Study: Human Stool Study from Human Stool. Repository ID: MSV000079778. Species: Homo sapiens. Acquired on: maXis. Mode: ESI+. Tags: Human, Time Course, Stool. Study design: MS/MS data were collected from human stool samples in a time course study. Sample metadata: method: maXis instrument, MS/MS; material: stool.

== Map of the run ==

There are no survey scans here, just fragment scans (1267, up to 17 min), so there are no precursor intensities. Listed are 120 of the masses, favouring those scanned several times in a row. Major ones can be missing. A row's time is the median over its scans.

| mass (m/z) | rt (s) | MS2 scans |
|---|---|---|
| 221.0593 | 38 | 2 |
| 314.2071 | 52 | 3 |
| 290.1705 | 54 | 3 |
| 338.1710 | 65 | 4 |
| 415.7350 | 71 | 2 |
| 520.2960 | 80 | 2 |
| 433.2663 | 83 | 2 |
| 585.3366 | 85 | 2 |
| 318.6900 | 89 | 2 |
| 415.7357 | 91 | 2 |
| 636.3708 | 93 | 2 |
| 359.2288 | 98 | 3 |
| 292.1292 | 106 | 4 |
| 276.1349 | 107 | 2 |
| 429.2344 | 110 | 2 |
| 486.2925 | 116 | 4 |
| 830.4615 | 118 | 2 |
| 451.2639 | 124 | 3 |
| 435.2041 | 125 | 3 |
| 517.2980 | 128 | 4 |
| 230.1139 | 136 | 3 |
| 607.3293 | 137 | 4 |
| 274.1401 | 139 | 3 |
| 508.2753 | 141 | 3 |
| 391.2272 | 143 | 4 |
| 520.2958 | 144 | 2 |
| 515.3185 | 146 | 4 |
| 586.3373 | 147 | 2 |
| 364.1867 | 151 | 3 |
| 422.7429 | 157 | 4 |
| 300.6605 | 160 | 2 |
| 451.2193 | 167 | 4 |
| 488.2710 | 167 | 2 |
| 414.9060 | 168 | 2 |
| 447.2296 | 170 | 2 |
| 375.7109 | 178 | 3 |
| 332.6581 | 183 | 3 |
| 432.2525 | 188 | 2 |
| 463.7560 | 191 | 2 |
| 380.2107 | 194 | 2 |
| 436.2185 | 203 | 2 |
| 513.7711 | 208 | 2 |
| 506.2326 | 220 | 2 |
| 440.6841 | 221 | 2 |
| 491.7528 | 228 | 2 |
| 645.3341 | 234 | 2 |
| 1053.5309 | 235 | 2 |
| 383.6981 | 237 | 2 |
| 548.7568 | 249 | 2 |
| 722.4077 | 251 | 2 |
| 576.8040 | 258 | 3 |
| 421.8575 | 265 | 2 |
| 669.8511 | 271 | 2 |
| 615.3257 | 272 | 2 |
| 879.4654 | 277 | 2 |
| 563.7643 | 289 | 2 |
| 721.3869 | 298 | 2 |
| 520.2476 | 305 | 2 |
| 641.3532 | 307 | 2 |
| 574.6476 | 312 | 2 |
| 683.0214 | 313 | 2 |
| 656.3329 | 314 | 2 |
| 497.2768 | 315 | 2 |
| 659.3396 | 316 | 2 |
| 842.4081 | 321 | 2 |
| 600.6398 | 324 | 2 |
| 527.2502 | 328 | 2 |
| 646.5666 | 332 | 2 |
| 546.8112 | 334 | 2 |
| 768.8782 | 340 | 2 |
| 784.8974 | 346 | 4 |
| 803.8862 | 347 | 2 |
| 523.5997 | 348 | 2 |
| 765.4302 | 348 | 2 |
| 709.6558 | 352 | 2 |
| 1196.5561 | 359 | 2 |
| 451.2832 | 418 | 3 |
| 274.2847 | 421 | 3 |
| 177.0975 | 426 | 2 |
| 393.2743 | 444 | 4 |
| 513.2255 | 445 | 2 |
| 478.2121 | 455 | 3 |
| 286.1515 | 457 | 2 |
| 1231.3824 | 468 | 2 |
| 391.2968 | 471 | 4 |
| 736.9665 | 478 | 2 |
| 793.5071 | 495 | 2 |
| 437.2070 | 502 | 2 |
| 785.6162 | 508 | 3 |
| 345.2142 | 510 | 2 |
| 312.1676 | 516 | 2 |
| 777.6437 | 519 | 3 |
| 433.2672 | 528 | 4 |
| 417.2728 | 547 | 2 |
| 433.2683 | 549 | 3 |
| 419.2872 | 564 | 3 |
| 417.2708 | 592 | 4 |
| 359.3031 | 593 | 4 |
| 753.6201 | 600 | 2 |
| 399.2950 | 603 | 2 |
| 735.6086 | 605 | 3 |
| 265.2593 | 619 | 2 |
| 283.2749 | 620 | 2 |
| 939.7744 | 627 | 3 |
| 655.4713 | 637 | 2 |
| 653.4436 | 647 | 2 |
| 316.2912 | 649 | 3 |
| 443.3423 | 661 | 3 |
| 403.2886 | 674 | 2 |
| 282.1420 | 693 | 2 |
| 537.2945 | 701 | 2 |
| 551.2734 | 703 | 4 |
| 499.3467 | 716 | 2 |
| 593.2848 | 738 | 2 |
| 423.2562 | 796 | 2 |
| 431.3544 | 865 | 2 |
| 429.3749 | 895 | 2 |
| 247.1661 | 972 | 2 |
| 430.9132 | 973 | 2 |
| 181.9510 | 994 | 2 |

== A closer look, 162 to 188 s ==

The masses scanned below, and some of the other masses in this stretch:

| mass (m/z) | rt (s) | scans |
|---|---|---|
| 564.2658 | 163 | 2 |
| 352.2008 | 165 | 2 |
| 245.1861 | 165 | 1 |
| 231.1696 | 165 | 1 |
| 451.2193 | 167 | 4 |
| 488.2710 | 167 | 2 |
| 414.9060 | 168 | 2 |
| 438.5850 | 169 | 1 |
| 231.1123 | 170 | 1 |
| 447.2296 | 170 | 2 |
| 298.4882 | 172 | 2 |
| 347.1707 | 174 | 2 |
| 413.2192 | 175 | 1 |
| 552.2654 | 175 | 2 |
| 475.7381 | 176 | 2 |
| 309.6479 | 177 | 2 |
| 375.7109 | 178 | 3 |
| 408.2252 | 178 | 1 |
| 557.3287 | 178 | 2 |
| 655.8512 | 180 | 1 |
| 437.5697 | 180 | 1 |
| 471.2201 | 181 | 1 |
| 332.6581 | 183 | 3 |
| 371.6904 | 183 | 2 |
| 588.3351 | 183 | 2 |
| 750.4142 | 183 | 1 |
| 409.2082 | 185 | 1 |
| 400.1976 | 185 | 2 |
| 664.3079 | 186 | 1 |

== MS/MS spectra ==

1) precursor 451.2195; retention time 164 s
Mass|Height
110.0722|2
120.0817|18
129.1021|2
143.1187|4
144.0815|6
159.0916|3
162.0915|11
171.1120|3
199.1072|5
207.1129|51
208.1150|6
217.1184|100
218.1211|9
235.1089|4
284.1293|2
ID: Composition C21H31N4O7+; not identified further. Estimated probability 0.99. Likely class: Polypeptides.

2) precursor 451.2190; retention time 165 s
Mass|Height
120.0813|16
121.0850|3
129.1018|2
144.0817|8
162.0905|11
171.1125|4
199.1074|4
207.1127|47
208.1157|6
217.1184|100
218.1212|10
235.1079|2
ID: Composition C21H31N4O7+; not identified further. Estimated probability 0.99. Likely class: Polypeptides.

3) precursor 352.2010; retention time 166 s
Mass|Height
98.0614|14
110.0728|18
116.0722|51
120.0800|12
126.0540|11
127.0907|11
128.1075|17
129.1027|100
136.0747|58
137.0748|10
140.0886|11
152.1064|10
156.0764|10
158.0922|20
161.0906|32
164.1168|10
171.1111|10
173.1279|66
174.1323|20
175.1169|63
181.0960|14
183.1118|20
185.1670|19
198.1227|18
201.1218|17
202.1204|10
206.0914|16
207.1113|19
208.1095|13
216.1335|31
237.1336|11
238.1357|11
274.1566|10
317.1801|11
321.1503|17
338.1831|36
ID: Precursor loses C6H6 to 274.1566. By mass alone: 161.0906 C6H13N2O3+, 116.0722 C5H10NO2+.

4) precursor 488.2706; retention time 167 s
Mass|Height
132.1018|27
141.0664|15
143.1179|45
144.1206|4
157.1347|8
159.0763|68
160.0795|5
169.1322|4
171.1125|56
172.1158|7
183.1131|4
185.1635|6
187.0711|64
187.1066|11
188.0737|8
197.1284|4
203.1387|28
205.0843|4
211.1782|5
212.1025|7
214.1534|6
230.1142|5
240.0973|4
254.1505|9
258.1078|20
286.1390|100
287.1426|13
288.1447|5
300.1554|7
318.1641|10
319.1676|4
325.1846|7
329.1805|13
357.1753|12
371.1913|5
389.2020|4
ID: Ion C21H38N5O8+, likely [M+H]+ of C21H37N5O8; structure open. Estimated probability 0.98.
Candidates for C21H37N5O8 [M+H]+, with the chance of each:
  0.08 CC(C)CC(NC(=O)C(C)NC(=O)C(CC(=O)O)NC(=O)C(C)NC(=O)C(N)C(C)C)C(=O)O (in silico)
  0.03 CCC(C)C(NC(=O)C(C)NC(=O)C(CC(=O)O)NC(=O)C(C)NC(=O)C(N)C(C)C)C(=O)O (in silico)
  0.89 other

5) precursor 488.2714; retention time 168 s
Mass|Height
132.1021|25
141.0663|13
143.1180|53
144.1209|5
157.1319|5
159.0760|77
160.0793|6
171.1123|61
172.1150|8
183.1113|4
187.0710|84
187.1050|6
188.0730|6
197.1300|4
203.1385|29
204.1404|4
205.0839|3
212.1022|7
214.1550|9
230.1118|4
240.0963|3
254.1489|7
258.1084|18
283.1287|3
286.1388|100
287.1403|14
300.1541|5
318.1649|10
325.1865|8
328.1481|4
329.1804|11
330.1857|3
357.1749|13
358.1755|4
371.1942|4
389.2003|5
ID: Ion C21H38N5O8+, likely [M+H]+ of C21H37N5O8; structure open. Estimated probability 0.99.
Candidates for C21H37N5O8 [M+H]+, with the chance of each:
  0.08 CC(C)CC(NC(=O)C(C)NC(=O)C(CC(=O)O)NC(=O)C(C)NC(=O)C(N)C(C)C)C(=O)O (in silico)
  0.03 CCC(C)C(NC(=O)C(C)NC(=O)C(CC(=O)O)NC(=O)C(C)NC(=O)C(N)C(C)C)C(=O)O (in silico)
  0.89 other

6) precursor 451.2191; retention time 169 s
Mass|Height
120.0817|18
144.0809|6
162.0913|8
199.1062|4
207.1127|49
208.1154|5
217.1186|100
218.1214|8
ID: Composition C21H31N4O7+; not identified further. Estimated probability 0.99. Likely class: Polypeptides.

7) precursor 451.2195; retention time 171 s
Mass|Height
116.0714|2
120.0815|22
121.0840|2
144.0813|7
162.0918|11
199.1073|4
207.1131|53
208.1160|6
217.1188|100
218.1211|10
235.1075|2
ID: Composition C21H31N4O7+; not identified further. Estimated probability 0.99. Likely class: Polypeptides.

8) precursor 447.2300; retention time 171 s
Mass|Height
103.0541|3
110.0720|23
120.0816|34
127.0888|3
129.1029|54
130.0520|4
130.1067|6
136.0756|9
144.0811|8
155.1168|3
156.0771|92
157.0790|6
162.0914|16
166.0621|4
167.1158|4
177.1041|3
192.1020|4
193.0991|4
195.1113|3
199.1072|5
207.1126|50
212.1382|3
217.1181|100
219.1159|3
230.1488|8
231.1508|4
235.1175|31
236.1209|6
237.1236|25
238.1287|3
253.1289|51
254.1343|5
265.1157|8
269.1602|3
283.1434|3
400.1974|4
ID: Tentative formulas, best first: C24H35N2O4S+, score 0.11.

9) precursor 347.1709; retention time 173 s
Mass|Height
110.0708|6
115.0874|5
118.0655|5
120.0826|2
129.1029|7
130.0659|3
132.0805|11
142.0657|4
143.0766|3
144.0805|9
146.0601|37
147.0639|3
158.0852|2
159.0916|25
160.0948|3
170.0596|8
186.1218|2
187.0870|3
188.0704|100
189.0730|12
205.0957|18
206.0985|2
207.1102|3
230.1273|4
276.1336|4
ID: Likely CC(N)C(=O)NC(C)C(=O)NC(Cc1c[nH]c2ccccc12)C(=O)O or a close isomer (C17H22N4O4, [M+H]+). Estimated probability 0.73.

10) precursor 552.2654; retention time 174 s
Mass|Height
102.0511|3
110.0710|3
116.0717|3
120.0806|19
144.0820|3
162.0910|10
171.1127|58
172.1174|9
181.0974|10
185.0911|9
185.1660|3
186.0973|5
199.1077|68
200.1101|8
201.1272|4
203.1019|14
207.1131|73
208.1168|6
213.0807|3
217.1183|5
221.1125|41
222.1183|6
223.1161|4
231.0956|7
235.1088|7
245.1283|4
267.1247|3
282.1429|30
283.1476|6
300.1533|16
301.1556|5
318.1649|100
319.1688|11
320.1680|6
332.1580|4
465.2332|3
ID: Ion C25H38N5O9+, likely [M+H]+ of C25H37N5O9; structure open. Estimated probability 0.91. Likely class: Polypeptides.
Candidates for C25H37N5O9 [M+H]+, with the chance of each:
  0.19 CC(O)C(NC(=O)C(NC(=O)C1CCCN1C(=O)C(Cc1ccccc1)NC(=O)C(N)CO)C(C)O)C(=O)O (in silico)
  0.81 other

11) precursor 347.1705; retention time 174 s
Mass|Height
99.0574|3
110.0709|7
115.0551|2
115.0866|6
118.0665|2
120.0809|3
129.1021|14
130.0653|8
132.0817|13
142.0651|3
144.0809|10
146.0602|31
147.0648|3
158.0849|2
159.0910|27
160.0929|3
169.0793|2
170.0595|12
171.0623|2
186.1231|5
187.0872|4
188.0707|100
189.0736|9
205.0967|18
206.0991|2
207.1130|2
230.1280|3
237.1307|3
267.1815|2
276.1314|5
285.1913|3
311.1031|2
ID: Likely CC(N)C(=O)NC(C)C(=O)NC(Cc1c[nH]c2ccccc12)C(=O)O or a close isomer (C17H22N4O4, [M+H]+). Estimated probability 0.72.

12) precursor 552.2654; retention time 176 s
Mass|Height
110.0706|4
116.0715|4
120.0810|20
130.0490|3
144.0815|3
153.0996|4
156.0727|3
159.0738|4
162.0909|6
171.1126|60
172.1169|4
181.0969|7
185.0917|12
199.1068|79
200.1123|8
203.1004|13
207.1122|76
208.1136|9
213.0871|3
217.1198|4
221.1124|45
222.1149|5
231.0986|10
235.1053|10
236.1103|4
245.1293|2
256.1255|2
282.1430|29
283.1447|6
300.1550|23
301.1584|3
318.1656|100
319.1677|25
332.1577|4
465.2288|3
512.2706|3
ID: Ion C25H38N5O9+, likely [M+H]+ of C25H37N5O9; structure open. Estimated probability 0.92. Likely class: Polypeptides.
Candidates for C25H37N5O9 [M+H]+, with the chance of each:
  0.19 CC(O)C(NC(=O)C(NC(=O)C1CCCN1C(=O)C(Cc1ccccc1)NC(=O)C(N)CO)C(C)O)C(=O)O (in silico)
  0.81 other

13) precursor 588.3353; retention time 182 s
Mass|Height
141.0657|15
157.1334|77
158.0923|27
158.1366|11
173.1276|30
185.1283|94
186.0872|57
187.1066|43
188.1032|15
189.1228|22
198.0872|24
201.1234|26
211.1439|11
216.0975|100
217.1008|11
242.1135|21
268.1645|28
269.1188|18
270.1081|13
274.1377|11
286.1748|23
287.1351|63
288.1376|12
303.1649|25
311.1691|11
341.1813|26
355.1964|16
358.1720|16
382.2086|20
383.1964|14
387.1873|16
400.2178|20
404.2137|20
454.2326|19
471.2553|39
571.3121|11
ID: Ion C25H46N7O9+, likely [M+H]+ of C25H45N7O9; structure open. Estimated probability 0.98.

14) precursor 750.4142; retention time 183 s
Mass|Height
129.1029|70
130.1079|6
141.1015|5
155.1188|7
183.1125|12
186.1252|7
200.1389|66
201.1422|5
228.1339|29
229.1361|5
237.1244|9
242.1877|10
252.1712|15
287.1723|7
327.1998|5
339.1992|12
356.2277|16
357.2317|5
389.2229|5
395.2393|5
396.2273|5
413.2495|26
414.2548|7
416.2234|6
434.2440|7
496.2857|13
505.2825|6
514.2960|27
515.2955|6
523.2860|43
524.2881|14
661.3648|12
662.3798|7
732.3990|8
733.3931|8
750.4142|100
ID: Precursor loses NH3 to 733.3931, H2O to 732.3990.

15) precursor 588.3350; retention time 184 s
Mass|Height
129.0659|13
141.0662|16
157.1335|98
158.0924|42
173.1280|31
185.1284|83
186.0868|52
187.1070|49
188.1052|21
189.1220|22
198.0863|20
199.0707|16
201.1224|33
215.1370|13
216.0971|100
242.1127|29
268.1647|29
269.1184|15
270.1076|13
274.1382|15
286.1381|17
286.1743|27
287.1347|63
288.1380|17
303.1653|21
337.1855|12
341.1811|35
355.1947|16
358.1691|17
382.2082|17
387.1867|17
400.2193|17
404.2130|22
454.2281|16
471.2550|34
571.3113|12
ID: Ion C25H46N7O9+, likely [M+H]+ of C25H45N7O9; structure open. Estimated probability 0.98.

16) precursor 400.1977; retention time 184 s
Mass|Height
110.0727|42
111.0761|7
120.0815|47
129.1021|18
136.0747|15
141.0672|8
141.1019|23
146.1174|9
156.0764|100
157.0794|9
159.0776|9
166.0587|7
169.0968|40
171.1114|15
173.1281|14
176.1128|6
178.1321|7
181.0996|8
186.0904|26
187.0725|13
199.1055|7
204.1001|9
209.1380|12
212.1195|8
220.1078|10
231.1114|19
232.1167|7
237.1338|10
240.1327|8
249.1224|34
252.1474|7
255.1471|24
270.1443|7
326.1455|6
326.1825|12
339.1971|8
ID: Not annotated.

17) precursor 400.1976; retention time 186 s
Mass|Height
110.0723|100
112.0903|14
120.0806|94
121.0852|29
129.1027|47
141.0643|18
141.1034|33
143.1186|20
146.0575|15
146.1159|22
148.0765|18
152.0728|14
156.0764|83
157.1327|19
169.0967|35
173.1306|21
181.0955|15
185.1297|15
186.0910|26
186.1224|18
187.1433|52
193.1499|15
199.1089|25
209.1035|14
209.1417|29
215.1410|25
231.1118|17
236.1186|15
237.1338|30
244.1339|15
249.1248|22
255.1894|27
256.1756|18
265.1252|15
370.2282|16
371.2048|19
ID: Unassigned.

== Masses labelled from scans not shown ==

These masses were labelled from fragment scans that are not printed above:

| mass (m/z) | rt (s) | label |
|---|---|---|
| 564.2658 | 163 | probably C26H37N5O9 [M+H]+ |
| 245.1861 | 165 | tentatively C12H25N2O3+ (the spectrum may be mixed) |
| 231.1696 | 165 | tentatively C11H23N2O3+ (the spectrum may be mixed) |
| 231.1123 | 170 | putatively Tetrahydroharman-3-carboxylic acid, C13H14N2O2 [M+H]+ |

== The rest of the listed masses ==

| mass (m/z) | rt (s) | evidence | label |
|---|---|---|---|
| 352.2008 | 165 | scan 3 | unknown |
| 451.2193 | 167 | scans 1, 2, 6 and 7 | C21H31N4O7+ |
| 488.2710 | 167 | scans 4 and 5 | probably C21H37N5O8 [M+H]+ |
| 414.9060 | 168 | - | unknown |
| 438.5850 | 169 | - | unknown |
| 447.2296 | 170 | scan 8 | unknown |
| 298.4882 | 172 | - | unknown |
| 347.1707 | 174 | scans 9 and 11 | likely CC(N)C(=O)NC(C)C(=O)NC(Cc1c[nH]c2ccccc12)C(=O)O or an isomer, C17H22N4O4 [M+H]+ |
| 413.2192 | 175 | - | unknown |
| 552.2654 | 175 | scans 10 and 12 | probably C25H37N5O9 [M+H]+ |
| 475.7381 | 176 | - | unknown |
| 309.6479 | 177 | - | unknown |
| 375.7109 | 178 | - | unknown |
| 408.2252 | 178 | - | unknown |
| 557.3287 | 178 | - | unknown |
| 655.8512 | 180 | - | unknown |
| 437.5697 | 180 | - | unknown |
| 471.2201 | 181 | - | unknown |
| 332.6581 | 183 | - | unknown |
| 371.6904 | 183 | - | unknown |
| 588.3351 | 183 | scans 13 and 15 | probably C25H45N7O9 [M+H]+ |
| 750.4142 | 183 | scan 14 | unknown |
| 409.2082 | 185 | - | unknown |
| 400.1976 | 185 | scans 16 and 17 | unknown |
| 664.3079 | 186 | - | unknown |